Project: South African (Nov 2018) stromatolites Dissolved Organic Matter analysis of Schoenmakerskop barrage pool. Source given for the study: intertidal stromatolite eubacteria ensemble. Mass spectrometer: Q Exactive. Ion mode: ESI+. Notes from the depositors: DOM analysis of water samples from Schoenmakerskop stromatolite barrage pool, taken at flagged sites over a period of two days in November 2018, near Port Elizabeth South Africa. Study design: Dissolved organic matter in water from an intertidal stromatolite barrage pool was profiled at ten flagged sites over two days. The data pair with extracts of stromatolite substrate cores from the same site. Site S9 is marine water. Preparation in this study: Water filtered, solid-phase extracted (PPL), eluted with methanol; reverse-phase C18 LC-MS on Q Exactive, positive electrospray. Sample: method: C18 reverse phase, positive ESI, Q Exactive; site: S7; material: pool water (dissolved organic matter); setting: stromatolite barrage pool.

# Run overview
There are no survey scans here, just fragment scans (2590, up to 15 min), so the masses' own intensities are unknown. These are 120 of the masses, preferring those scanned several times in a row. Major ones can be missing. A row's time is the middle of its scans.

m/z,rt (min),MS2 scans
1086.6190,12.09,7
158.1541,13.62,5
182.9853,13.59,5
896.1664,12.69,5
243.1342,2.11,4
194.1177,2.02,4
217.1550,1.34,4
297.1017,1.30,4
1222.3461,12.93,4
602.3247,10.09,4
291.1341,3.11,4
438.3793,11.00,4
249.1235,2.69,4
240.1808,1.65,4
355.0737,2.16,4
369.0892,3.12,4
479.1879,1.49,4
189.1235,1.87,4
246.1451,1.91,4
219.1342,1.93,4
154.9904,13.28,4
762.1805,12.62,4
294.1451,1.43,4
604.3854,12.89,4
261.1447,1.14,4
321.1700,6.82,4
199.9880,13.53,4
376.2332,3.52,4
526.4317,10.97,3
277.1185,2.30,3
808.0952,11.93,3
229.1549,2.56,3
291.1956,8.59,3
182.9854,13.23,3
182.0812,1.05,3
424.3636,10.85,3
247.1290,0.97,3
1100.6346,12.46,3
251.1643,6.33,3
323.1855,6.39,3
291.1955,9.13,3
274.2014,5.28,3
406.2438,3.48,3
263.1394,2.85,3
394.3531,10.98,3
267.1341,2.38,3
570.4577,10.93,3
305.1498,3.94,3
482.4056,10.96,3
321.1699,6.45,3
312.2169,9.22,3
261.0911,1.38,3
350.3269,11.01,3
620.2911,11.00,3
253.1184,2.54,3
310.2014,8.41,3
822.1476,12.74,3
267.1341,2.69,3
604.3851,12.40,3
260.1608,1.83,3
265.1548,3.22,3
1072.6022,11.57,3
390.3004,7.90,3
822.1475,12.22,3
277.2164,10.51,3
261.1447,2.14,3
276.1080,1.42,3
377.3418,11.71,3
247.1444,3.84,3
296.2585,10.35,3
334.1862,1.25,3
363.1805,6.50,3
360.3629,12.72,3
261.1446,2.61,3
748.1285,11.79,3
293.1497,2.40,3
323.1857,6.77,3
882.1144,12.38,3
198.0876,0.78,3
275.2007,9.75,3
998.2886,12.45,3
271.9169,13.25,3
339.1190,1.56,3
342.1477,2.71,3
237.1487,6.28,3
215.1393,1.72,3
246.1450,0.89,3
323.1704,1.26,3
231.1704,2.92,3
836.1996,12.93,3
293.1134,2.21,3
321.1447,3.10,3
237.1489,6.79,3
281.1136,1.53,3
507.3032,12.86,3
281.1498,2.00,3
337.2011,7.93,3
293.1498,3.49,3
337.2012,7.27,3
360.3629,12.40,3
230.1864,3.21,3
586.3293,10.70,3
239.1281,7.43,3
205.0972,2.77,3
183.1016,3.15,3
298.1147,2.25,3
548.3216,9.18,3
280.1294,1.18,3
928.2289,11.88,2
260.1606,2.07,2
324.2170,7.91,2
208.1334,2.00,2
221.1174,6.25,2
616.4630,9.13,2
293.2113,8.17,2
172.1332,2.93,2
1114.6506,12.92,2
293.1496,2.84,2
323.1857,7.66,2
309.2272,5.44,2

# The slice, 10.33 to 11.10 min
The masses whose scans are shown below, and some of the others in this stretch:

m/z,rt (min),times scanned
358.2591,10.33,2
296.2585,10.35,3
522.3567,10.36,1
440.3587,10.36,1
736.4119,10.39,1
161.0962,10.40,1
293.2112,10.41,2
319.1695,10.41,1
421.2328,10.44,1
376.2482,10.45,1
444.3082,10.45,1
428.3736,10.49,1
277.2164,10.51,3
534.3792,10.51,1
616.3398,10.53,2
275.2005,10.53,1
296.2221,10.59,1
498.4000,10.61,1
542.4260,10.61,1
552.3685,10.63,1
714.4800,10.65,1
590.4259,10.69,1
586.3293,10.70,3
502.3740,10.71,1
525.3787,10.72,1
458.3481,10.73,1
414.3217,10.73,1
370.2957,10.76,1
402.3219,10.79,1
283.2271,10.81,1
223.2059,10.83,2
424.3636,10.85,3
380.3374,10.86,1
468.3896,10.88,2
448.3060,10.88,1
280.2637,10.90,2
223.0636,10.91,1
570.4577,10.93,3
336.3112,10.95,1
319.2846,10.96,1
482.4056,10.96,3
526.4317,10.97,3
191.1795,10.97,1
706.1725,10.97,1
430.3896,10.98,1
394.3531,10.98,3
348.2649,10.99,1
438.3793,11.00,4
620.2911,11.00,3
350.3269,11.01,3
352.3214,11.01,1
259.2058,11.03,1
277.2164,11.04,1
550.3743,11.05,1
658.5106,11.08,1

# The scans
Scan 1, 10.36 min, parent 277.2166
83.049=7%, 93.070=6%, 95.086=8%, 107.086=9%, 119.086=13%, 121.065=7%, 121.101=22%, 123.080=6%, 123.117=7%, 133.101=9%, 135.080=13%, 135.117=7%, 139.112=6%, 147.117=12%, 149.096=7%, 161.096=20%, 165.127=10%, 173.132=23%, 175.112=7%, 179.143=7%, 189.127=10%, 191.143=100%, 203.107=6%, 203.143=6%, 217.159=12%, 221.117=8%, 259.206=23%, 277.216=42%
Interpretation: The ion is C18H29O2+.
Annotated peaks: 83.049 C5H7O+; 93.070 C7H9+; 95.086 C7H11+; 107.086 C8H11+; 119.086 C9H11+; 121.065 C8H9O+; 123.117 C9H15+; 135.080 C9H11O+; 135.117 C10H15+; 139.112 C9H15O+; 147.117 C11H15+; 149.096 C10H13O+; 161.096 C11H13O+; 165.127 C11H17O+; 173.132 C13H17+; 175.112 C12H15O+; 179.143 C12H19O+ loss of C6H10O; 189.127 C13H17O+ loss of C5H12O; 191.143 C13H19O+ loss of C5H10O; 203.143 C14H19O+ loss of C4H10O; 217.159 C15H21O+ loss of C3H8O; 259.206 C18H27O+ loss of H2O; 277.216 C18H29O2+ (precursor)

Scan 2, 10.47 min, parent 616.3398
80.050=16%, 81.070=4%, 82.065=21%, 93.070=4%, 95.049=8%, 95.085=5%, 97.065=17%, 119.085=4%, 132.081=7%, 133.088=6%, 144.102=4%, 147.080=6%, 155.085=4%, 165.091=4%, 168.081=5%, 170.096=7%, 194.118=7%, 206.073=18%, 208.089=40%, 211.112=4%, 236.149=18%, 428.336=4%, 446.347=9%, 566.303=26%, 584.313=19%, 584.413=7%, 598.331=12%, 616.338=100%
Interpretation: Level 4: C34H50NO7P | [M+H]+.
Annotated peaks: 80.050 C5H6N+; 81.070 C6H9+; 82.065 C5H8N+; 93.070 C7H9+; 95.049 C6H7O+; 95.085 C7H11+; 97.065 C6H9O+; 119.085 C9H11+; 132.081 C9H10N+; 144.102 C7H14NO2+; 147.080 C10H11O+; 155.085 C12H11+; 165.091 C10H13O2+; 168.081 C12H10N+; 170.096 C12H12N+; 194.118 C11H16NO2+; 211.112 C15H15O+; 566.303 C33H45NO5P+; 584.313 C33H47NO6P+ loss of CH4O; 598.331 C34H49NO6P+ loss of H2O; 616.338 C34H51NO7P+ (precursor)

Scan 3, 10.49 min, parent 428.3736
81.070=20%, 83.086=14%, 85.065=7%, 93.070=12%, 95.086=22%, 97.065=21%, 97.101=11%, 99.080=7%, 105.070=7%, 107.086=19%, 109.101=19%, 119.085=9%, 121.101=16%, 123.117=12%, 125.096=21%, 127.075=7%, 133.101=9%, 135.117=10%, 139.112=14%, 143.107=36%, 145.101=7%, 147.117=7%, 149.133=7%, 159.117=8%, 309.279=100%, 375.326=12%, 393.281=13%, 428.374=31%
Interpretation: Tentative composition C25H50NO4+.
Annotated peaks: 81.070 C6H9+; 83.086 C6H11+; 85.065 C5H9O+; 93.070 C7H9+; 95.086 C7H11+; 97.065 C6H9O+; 97.101 C7H13+; 99.080 C6H11O+; 105.070 C8H9+; 107.086 C8H11+; 109.101 C8H13+; 119.085 C9H11+; 123.117 C9H15+; 125.096 C8H13O+; 127.075 C7H11O2+; 135.117 C10H15+; 139.112 C9H15O+; 143.107 C8H15O2+; 145.101 C11H13+; 147.117 C11H15+; 149.133 C11H17+; 159.117 C12H15+; 309.279 C20H37O2+; 375.326 C25H43O2+ loss of 2 H2O + NH3; 428.374 C25H50NO4+ (precursor)

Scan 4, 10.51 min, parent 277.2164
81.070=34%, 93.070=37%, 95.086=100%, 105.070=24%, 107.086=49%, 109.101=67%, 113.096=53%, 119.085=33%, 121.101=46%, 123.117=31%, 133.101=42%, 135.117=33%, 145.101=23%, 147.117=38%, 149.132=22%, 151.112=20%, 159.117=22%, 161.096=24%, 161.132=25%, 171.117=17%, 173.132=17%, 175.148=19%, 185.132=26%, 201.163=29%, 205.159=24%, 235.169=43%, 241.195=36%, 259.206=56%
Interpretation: The ion is C18H29O2+.
Annotated peaks: 81.070 C6H9+; 93.070 C7H9+; 95.086 C7H11+; 105.070 C8H9+; 107.086 C8H11+; 109.101 C8H13+; 113.096 C7H13O+; 119.085 C9H11+; 123.117 C9H15+; 135.117 C10H15+; 145.101 C11H13+; 147.117 C11H15+; 149.132 C11H17+; 151.112 C10H15O+; 159.117 C12H15+; 161.096 C11H13O+; 161.132 C12H17+; 173.132 C13H17+; 175.148 C13H19+; 201.163 C15H21+ loss of C3H8O2; 205.159 C14H21O+ loss of C4H8O; 235.169 C15H23O2+ loss of C3H6; 241.195 C18H25+ loss of 2 H2O; 259.206 C18H27O+ loss of H2O

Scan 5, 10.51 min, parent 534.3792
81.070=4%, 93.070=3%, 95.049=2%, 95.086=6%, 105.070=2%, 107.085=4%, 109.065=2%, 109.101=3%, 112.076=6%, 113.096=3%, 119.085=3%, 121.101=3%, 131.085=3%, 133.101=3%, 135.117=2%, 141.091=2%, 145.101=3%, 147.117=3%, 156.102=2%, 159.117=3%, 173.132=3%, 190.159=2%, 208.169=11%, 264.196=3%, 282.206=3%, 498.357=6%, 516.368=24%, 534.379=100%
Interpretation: The ion is C31H52NO6+.
Annotated peaks: 81.070 C6H9+; 93.070 C7H9+; 95.049 C6H7O+; 95.086 C7H11+; 105.070 C8H9+; 107.085 C8H11+; 109.065 C7H9O+; 109.101 C8H13+; 112.076 C6H10NO+; 113.096 C7H13O+; 119.085 C9H11+; 131.085 C10H11+; 135.117 C10H15+; 141.091 C8H13O2+; 145.101 C11H13+; 147.117 C11H15+; 156.102 C8H14NO2+; 159.117 C12H15+; 173.132 C13H17+; 190.159 C13H20N+; 208.169 C13H22NO+; 264.196 C16H26NO2+; 282.206 C16H28NO3+; 498.357 C31H48NO4+ loss of 2 H2O; 516.368 C31H50NO5+ loss of H2O; 534.379 C31H52NO6+ (precursor)

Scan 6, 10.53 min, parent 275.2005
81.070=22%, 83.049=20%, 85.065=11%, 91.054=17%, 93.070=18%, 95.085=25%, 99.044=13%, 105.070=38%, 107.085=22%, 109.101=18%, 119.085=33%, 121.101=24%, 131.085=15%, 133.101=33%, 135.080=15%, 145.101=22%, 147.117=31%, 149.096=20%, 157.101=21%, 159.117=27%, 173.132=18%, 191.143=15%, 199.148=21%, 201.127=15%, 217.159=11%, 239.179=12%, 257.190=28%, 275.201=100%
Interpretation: The ion is C18H27O2+.
Annotated peaks: 81.070 C6H9+; 83.049 C5H7O+; 85.065 C5H9O+; 91.054 C7H7+; 93.070 C7H9+; 95.085 C7H11+; 99.044 C5H7O2+; 105.070 C8H9+; 107.085 C8H11+; 109.101 C8H13+; 119.085 C9H11+; 131.085 C10H11+; 135.080 C9H11O+; 145.101 C11H13+; 147.117 C11H15+; 149.096 C10H13O+; 157.101 C12H13+; 159.117 C12H15+; 173.132 C13H17+; 191.143 C13H19O+ loss of C5H8O; 199.148 C15H19+ loss of C3H8O2; 201.127 C14H17O+ loss of C4H10O; 217.159 C15H21O+ loss of C3H6O; 239.179 C18H23+ loss of 2 H2O; 257.190 C18H25O+ loss of H2O; 275.201 C18H27O2+ (precursor)

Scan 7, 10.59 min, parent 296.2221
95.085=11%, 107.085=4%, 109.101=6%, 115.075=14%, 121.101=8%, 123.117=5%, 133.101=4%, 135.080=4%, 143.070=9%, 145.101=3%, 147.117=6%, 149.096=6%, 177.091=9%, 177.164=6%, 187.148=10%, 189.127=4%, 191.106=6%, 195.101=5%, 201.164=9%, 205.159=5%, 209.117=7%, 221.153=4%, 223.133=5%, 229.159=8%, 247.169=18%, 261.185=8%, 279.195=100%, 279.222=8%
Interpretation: The ion is C17H30NO3+.
Annotated peaks: 95.085 C7H11+; 107.085 C8H11+; 109.101 C8H13+; 115.075 C6H11O2+; 123.117 C9H15+; 135.080 C9H11O+; 143.070 C7H11O3+; 147.117 C11H15+; 149.096 C10H13O+; 177.164 C13H21+; 187.148 C14H19+; 195.101 C11H15O3+; 201.164 C15H21+; 205.159 C14H21O+ loss of C3H9NO2; 209.117 C12H17O3+ loss of C5H13N; 221.153 C14H21O2+ loss of C3H9NO; 223.133 C13H19O3+ loss of C4H11N; 229.159 C16H21O+; 247.169 C16H23O2+; 261.185 C17H25O2+ loss of H2O + NH3; 279.195 C17H27O3+ loss of NH3

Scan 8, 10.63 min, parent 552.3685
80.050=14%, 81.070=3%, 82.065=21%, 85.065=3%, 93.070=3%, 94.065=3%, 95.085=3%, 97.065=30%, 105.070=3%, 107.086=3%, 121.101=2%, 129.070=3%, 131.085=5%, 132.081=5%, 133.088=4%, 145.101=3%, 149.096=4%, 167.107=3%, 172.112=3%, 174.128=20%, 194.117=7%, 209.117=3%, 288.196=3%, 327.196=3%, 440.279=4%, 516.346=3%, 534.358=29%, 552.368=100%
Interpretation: The ion is C34H50NO5+.
Annotated peaks: 80.050 C5H6N+; 81.070 C6H9+; 82.065 C5H8N+; 85.065 C5H9O+; 93.070 C7H9+; 94.065 C6H8N+; 95.085 C7H11+; 97.065 C6H9O+; 105.070 C8H9+; 107.086 C8H11+; 129.070 C10H9+; 131.085 C10H11+; 132.081 C9H10N+; 145.101 C11H13+; 149.096 C10H13O+; 167.107 C10H15O2+; 172.112 C12H14N+; 174.128 C12H16N+; 194.117 C11H16NO2+; 209.117 C12H17O3+; 288.196 C18H26NO2+; 327.196 C21H27O3+; 440.279 C27H38NO4+; 516.346 C34H46NO3+ loss of 2 H2O; 534.358 C34H48NO4+ loss of H2O; 552.368 C34H50NO5+ (precursor)

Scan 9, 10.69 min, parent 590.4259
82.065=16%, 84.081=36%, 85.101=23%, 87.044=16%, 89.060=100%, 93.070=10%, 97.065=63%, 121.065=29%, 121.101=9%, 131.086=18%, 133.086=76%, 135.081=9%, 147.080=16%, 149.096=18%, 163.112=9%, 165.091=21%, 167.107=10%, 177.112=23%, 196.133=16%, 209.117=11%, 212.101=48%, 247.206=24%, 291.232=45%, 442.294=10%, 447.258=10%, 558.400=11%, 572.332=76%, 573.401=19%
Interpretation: The ion is C31H60NO9+.
Annotated peaks: 85.101 C6H13+; 87.044 C4H7O2+; 93.070 C7H9+; 97.065 C6H9O+; 121.065 C8H9O+; 131.086 C10H11+; 135.081 C9H11O+; 147.080 C10H11O+; 149.096 C10H13O+; 163.112 C11H15O+; 165.091 C10H13O2+; 167.107 C10H15O2+; 196.133 C11H18NO2+; 209.117 C12H17O3+; 247.206 C17H27O+; 291.232 C19H31O2+; 447.258 C22H39O9+; 558.400 C30H56NO8+ loss of CH4O; 573.401 C31H57O9+ loss of NH3

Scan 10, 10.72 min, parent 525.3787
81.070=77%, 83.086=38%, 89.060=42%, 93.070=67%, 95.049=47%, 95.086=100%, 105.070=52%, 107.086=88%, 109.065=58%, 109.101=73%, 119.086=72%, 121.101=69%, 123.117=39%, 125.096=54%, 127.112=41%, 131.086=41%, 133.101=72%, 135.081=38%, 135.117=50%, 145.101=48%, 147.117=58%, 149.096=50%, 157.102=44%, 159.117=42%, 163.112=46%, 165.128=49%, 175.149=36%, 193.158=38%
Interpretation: Best formula C30H52O7 as [M+H]+; not identified further.
Annotated peaks: 81.070 C6H9+; 83.086 C6H11+; 93.070 C7H9+; 95.049 C6H7O+; 95.086 C7H11+; 105.070 C8H9+; 107.086 C8H11+; 109.065 C7H9O+; 109.101 C8H13+; 119.086 C9H11+; 123.117 C9H15+; 125.096 C8H13O+; 127.112 C8H15O+; 131.086 C10H11+; 135.081 C9H11O+; 135.117 C10H15+; 145.101 C11H13+; 147.117 C11H15+; 149.096 C10H13O+; 157.102 C12H13+; 159.117 C12H15+; 163.112 C11H15O+; 165.128 C11H17O+; 175.149 C13H19+; 193.158 C13H21O+

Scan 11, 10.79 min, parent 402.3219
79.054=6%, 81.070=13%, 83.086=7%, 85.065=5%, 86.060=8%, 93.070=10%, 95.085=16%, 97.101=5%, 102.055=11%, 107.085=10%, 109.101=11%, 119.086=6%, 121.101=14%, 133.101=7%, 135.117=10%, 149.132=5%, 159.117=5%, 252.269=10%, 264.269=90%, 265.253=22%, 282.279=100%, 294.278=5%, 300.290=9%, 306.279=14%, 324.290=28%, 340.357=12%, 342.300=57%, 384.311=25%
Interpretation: Likely formula C22H43NO5 ([M+H]+, ion C22H44NO5+).
Annotated peaks: 79.054 C6H7+; 81.070 C6H9+; 83.086 C6H11+; 85.065 C5H9O+; 86.060 C4H8NO+; 93.070 C7H9+; 95.085 C7H11+; 97.101 C7H13+; 102.055 C4H8NO2+; 107.085 C8H11+; 109.101 C8H13+; 119.086 C9H11+; 135.117 C10H15+; 149.132 C11H17+; 159.117 C12H15+; 252.269 C17H34N+; 264.269 C18H34N+; 265.253 C18H33O+; 282.279 C18H36NO+; 300.290 C18H38NO2+; 306.279 C20H36NO+; 324.290 C20H38NO2+ loss of C2H6O3; 342.300 C20H40NO3+ loss of C2H4O2; 384.311 C22H42NO4+ loss of H2O
Chance of each structure for C22H43NO5 [M+H]+: CCCCCCCCCCCCCCC(OC(C)=O)C(O)C(CO)NC(C)=O, p=10%; CCCCCCCCCCCCCCC(O)C(O)C(CO)N(C(C)=O)C(C)=O, p=5%; [(2R,3S,4R)-2-acetamido-3,4-dihydroxyoctadecyl] acetate, CCCCCCCCCCCCCCC(O)C(O)C(COC(C)=O)NC(C)=O, p=3%; CCCCCCCCCCCCCCC(O)C(OC(C)=O)C(CO)NC(C)=O, p=3%; none of these, p=79%

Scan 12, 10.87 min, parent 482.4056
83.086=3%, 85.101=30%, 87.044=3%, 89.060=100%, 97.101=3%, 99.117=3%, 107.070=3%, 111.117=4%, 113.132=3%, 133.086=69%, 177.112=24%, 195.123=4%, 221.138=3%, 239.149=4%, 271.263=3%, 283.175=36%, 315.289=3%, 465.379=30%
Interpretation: Likely formula C25H52O7 ([M+NH4]+, ion C25H56NO7+).
Annotated peaks: 85.101 C6H13+; 239.149 C10H23O6+; 283.175 C12H27O7+; 465.379 C25H53O7+ loss of NH3

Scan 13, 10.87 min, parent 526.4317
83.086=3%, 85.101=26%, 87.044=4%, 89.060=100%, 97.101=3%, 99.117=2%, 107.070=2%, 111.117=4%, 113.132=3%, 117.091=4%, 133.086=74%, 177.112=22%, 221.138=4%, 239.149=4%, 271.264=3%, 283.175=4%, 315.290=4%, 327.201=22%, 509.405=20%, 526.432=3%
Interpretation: Likely formula C27H56O8 ([M+NH4]+, ion C27H60NO8+).
Annotated peaks: 85.101 C6H13+; 111.117 C8H15+; 327.201 C14H31O8+; 509.405 C27H57O8+ loss of NH3; 526.432 C27H60NO8+ (precursor)
Chance of each structure for C27H56O8 [M+NH4]+: CCCCCCCCCCCCCOCCOCCOCCOCCOCCOCCOCCO, p=19%; CCCCCCCCCCCC(C)OCCOCCOCCOCCOCCOCCOCCO (in silico), p=10%; none of these, p=71%

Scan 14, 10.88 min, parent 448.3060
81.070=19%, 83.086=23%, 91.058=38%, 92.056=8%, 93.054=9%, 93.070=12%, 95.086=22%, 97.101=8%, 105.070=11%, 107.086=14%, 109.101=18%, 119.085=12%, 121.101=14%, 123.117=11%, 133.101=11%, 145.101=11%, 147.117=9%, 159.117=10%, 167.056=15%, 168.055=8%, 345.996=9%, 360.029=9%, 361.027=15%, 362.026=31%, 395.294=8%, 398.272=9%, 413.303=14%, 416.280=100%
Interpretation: The ion is C26H42NO5+. A better scan would help confirm this.
Annotated peaks: 81.070 C6H9+; 83.086 C6H11+; 93.054 C3H9O3+; 93.070 C7H9+; 95.086 C7H11+; 97.101 C7H13+; 105.070 C8H9+; 107.086 C8H11+; 109.101 C8H13+; 119.085 C9H11+; 123.117 C9H15+; 145.101 C11H13+; 147.117 C11H15+; 159.117 C12H15+; 416.280 C25H38NO4+ loss of CH4O

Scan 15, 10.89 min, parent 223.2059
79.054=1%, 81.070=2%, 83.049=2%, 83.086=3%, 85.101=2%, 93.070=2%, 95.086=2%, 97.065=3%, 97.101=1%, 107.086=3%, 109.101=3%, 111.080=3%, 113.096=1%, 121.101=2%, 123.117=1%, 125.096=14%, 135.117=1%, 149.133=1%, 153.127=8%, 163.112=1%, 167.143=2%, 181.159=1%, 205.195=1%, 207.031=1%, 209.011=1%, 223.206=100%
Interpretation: Likely formula C15H26O ([M+H]+, ion C15H27O+).
Annotated peaks: 79.054 C6H7+; 81.070 C6H9+; 83.049 C5H7O+; 83.086 C6H11+; 85.101 C6H13+; 93.070 C7H9+; 95.086 C7H11+; 97.065 C6H9O+; 97.101 C7H13+; 107.086 C8H11+; 109.101 C8H13+; 111.080 C7H11O+; 113.096 C7H13O+; 125.096 C8H13O+ loss of C7H14; 135.117 C10H15+ loss of C5H12O; 149.133 C11H17+ loss of C4H10O; 153.127 C10H17O+ loss of C5H10; 167.143 C11H19O+ loss of C4H8; 181.159 C12H21O+ loss of C3H6; 223.206 C15H27O+ (precursor)
Chance of each structure for C15H26O [M+H]+: 3-heptyl-5,5-dimethylcyclohex-2-en-1-one, CCCCCCCC1=CC(=O)CC(C)(C)C1, p=43%; none of these, p=57%

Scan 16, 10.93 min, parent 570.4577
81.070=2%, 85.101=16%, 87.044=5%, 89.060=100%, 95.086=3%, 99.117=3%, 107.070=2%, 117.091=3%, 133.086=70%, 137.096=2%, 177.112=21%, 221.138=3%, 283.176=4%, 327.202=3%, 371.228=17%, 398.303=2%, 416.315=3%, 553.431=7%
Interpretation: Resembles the [M+NH4]+ spectrum of Polidocanol (CCCCCCCCCCCCOCCOCCOCCOCCOCCOCCOCCOCCOCCO, m/z 600.4681); the precursor differs by -CH2O. Likely C29H60O9, observed as [M+NH4]+. The link is tentative.
Annotated peaks: 85.101 C6H13+; 87.044 C4H7O2+; 89.060 C4H9O2+; 99.117 C7H15+; 107.070 C4H11O3+; 117.091 C6H13O2+; 177.112 C8H17O4+; 221.138 C10H21O5+; 283.176 C12H27O7+; 327.202 C14H31O8+; 371.228 C16H35O9+; 553.431 C29H61O9+ loss of NH3

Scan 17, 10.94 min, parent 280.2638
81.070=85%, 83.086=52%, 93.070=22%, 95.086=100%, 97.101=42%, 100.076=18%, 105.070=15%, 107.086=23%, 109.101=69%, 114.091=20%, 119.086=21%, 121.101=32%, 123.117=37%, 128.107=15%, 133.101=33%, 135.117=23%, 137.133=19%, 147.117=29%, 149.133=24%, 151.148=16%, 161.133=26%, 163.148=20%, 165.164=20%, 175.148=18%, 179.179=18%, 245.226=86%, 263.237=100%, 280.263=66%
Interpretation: The ion is C18H34NO+.
Annotated peaks: 81.070 C6H9+; 83.086 C6H11+; 93.070 C7H9+; 95.086 C7H11+; 97.101 C7H13+; 100.076 C5H10NO+; 105.070 C8H9+; 107.086 C8H11+; 109.101 C8H13+; 114.091 C6H12NO+; 119.086 C9H11+; 123.117 C9H15+; 128.107 C7H14NO+; 135.117 C10H15+; 137.133 C10H17+; 147.117 C11H15+; 149.133 C11H17+; 151.148 C11H19+; 163.148 C12H19+; 165.164 C12H21+; 179.179 C13H23+; 245.226 C18H29+ loss of H2O + NH3; 263.237 C18H31O+ loss of NH3; 280.263 C18H34NO+ (precursor)

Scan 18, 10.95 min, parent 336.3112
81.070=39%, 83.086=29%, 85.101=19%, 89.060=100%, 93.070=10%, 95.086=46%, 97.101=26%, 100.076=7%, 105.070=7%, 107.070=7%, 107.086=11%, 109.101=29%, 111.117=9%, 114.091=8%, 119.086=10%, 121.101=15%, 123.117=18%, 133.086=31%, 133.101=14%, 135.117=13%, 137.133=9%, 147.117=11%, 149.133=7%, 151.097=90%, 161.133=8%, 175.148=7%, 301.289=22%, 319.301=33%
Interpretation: [M+NH4]+ of C18H38O4; probably Triethylene Glycol Monododecyl Ether, CCCCCCCCCCCCOCCOCCOCCO or a near isomer.
Annotated peaks: 81.070 C6H9+; 83.086 C6H11+; 85.101 C6H13+; 93.070 C7H9+; 95.086 C7H11+; 97.101 C7H13+; 105.070 C8H9+; 107.070 C4H11O3+; 107.086 C8H11+; 109.101 C8H13+; 111.117 C8H15+; 119.086 C9H11+; 123.117 C9H15+; 135.117 C10H15+; 137.133 C10H17+; 147.117 C11H15+; 149.133 C11H17+; 151.097 C6H15O4+; 161.133 C12H17+; 175.148 C13H19+

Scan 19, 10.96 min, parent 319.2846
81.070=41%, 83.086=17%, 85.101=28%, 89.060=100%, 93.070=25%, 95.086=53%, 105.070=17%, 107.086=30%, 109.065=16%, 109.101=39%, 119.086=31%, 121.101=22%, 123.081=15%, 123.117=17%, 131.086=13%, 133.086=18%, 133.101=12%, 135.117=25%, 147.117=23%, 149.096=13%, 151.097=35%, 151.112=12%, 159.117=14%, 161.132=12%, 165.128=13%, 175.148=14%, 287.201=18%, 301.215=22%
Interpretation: Appears at about the same time as scan 18, and the two masses fit one molecule, C18H38O4, as [M+NH4]+ there and [M+H]+ here. So this ion is probably C18H39O4+.
Annotated peaks: 81.070 C6H9+; 83.086 C6H11+; 85.101 C6H13+; 93.070 C7H9+; 95.086 C7H11+; 105.070 C8H9+; 107.086 C8H11+; 109.065 C7H9O+; 109.101 C8H13+; 119.086 C9H11+; 123.117 C9H15+; 135.117 C10H15+; 147.117 C11H15+; 151.097 C6H15O4+; 151.112 C10H15O+; 161.132 C12H17+; 165.128 C11H17O+; 175.148 C13H19+
Chance of each structure for C18H38O4 [M+H]+: Triethylene Glycol Monododecyl Ether, CCCCCCCCCCCCOCCOCCOCCO, p=20%; none of these, p=80%

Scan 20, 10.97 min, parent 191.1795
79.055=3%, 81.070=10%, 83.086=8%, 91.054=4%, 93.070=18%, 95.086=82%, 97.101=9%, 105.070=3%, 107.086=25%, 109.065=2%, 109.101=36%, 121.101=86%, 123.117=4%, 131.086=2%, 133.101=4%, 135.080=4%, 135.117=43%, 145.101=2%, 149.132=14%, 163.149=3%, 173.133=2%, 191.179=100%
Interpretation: The ion is C14H23+.
Annotated peaks: 81.070 C6H9+; 83.086 C6H11+; 91.054 C7H7+; 93.070 C7H9+ loss of C7H14; 95.086 C7H11+ loss of C7H12; 97.101 C7H13+ loss of C7H10; 107.086 C8H11+ loss of C6H12; 109.101 C8H13+ loss of C6H10; 123.117 C9H15+ loss of C5H8; 135.117 C10H15+ loss of C4H8; 149.132 C11H17+ loss of C3H6; 191.179 C14H23+ (precursor)

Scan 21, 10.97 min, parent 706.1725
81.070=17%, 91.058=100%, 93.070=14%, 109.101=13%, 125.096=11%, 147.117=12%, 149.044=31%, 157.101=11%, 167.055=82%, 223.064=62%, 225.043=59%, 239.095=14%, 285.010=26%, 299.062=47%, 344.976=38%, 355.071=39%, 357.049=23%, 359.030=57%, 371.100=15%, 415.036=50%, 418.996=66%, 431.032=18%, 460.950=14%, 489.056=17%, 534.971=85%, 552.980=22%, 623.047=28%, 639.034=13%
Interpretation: Likely siloxane background ion. A better scan would help confirm this.

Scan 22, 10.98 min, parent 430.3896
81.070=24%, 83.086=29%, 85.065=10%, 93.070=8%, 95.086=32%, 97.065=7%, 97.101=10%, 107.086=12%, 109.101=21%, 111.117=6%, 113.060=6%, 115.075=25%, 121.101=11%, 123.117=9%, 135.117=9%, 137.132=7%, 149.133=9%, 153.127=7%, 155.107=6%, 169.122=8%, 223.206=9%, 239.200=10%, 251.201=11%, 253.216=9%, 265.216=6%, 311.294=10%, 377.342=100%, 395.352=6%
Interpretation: Likely formula C25H48O4 ([M+NH4]+, ion C25H52NO4+).
Annotated peaks: 81.070 C6H9+; 83.086 C6H11+; 85.065 C5H9O+; 93.070 C7H9+; 95.086 C7H11+; 97.065 C6H9O+; 97.101 C7H13+; 107.086 C8H11+; 109.101 C8H13+; 111.117 C8H15+; 113.060 C6H9O2+; 115.075 C6H11O2+; 123.117 C9H15+; 135.117 C10H15+; 137.132 C10H17+; 149.133 C11H17+; 153.127 C10H17O+; 155.107 C9H15O2+; 169.122 C10H17O2+; 223.206 C15H27O+; 311.294 C20H39O2+; 377.342 C25H45O2+ loss of 2 H2O + NH3; 395.352 C25H47O3+ loss of H2O + NH3

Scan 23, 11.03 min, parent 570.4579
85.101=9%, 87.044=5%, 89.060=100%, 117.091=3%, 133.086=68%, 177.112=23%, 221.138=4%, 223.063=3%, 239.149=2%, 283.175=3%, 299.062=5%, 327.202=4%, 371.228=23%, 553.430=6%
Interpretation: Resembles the [M+NH4]+ spectrum of Polidocanol (CCCCCCCCCCCCOCCOCCOCCOCCOCCOCCOCCOCCOCCO, m/z 600.4681); the precursor differs by -CH2O. So [M+NH4]+ of C29H60O9. The scaffold is a hypothesis.
Annotated peaks: 85.101 C6H13+; 87.044 C4H7O2+; 89.060 C4H9O2+; 117.091 C6H13O2+; 177.112 C8H17O4+; 221.138 C10H21O5+; 239.149 C10H23O6+; 283.175 C12H27O7+; 327.202 C14H31O8+; 371.228 C16H35O9+; 553.430 C29H61O9+ loss of NH3

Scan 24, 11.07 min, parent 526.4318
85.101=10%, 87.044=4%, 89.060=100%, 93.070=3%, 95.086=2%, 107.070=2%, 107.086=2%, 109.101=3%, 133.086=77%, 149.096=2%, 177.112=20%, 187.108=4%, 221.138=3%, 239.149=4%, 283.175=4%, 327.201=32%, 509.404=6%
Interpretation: Likely formula C27H56O8 ([M+NH4]+, ion C27H60NO8+).
Annotated peaks: 85.101 C6H13+; 239.149 C10H23O6+; 327.201 C14H31O8+; 509.404 C27H57O8+ loss of NH3
Chance of each structure for C27H56O8 [M+NH4]+: CCCCCCCCCCCCCOCCOCCOCCOCCOCCOCCOCCO, p=19%; CCCCCCCCCCCC(C)OCCOCCOCCOCCOCCOCCOCCO (in silico), p=10%; none of these, p=71%

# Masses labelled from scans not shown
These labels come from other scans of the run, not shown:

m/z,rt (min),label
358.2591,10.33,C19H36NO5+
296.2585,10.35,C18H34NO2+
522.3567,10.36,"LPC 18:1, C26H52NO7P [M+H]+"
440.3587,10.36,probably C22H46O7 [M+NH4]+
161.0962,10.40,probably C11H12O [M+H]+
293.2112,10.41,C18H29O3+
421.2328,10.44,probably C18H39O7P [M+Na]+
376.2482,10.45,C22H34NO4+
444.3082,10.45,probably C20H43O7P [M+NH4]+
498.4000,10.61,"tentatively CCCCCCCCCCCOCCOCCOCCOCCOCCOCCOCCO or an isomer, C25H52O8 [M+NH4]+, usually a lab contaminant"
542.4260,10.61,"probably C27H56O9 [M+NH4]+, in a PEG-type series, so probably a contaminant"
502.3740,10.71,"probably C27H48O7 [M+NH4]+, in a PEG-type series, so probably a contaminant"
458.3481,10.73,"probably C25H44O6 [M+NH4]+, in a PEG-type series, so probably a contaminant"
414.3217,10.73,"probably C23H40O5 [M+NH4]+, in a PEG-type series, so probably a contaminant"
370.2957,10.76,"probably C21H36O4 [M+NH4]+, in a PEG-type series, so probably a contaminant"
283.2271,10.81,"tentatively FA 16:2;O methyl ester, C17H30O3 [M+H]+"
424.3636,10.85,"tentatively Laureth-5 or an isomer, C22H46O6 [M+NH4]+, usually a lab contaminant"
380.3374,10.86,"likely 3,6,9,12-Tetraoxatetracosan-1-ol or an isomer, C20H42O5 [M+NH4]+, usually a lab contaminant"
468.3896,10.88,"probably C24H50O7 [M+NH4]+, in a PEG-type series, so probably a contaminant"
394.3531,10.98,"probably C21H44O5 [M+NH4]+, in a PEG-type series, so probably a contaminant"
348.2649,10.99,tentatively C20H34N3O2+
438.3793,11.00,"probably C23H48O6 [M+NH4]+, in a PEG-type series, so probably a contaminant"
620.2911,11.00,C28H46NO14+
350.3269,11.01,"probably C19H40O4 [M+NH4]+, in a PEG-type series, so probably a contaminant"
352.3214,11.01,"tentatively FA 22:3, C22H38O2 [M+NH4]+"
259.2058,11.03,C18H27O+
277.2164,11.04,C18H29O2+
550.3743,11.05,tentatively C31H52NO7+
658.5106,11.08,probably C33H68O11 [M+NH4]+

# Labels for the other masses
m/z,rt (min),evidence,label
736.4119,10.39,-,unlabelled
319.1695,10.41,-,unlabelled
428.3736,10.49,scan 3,tentatively C25H50NO4+
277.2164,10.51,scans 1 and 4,C18H29O2+
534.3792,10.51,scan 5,C31H52NO6+
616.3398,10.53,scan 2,probably C34H50NO7P [M+H]+
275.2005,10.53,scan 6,C18H27O2+
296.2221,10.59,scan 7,C17H30NO3+
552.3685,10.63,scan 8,C34H50NO5+
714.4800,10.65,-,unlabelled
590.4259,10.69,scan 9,"C31H60NO9+, in a PEG-type series, so probably a contaminant"
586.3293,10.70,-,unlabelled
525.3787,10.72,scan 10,probably C30H52O7 [M+H]+
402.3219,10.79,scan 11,probably C22H43NO5 [M+H]+
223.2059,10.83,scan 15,probably C15H26O [M+H]+
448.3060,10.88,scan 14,probably C26H42NO5+
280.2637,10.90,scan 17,C18H34NO+
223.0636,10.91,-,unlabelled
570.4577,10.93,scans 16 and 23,"probably C29H60O9 [M+NH4]+, in a PEG-type series, so probably a contaminant"
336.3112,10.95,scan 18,"likely Triethylene Glycol Monododecyl Ether or an isomer, C18H38O4 [M+NH4]+, usually a lab contaminant"
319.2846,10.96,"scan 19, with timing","probably [M+H]+ of the molecule that gives 336.3112 (likely Triethylene Glycol Monododecyl Ether or an isomer), usually a lab contaminant"
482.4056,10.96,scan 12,"probably C25H52O7 [M+NH4]+, in a PEG-type series, so probably a contaminant"
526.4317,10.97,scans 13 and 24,"probably C27H56O8 [M+NH4]+, in a PEG-type series, so probably a contaminant"
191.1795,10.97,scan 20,C14H23+
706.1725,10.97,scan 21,probably a siloxane background ion
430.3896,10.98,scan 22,probably C25H48O4 [M+NH4]+

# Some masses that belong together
- At 10.95 min, 2 masses probably come from one molecule, likely Triethylene Glycol Monododecyl Ether or an isomer (C18H38O4), usually a lab contaminant: 336.3112 [M+NH4]+ and 319.2846 [M+H]+.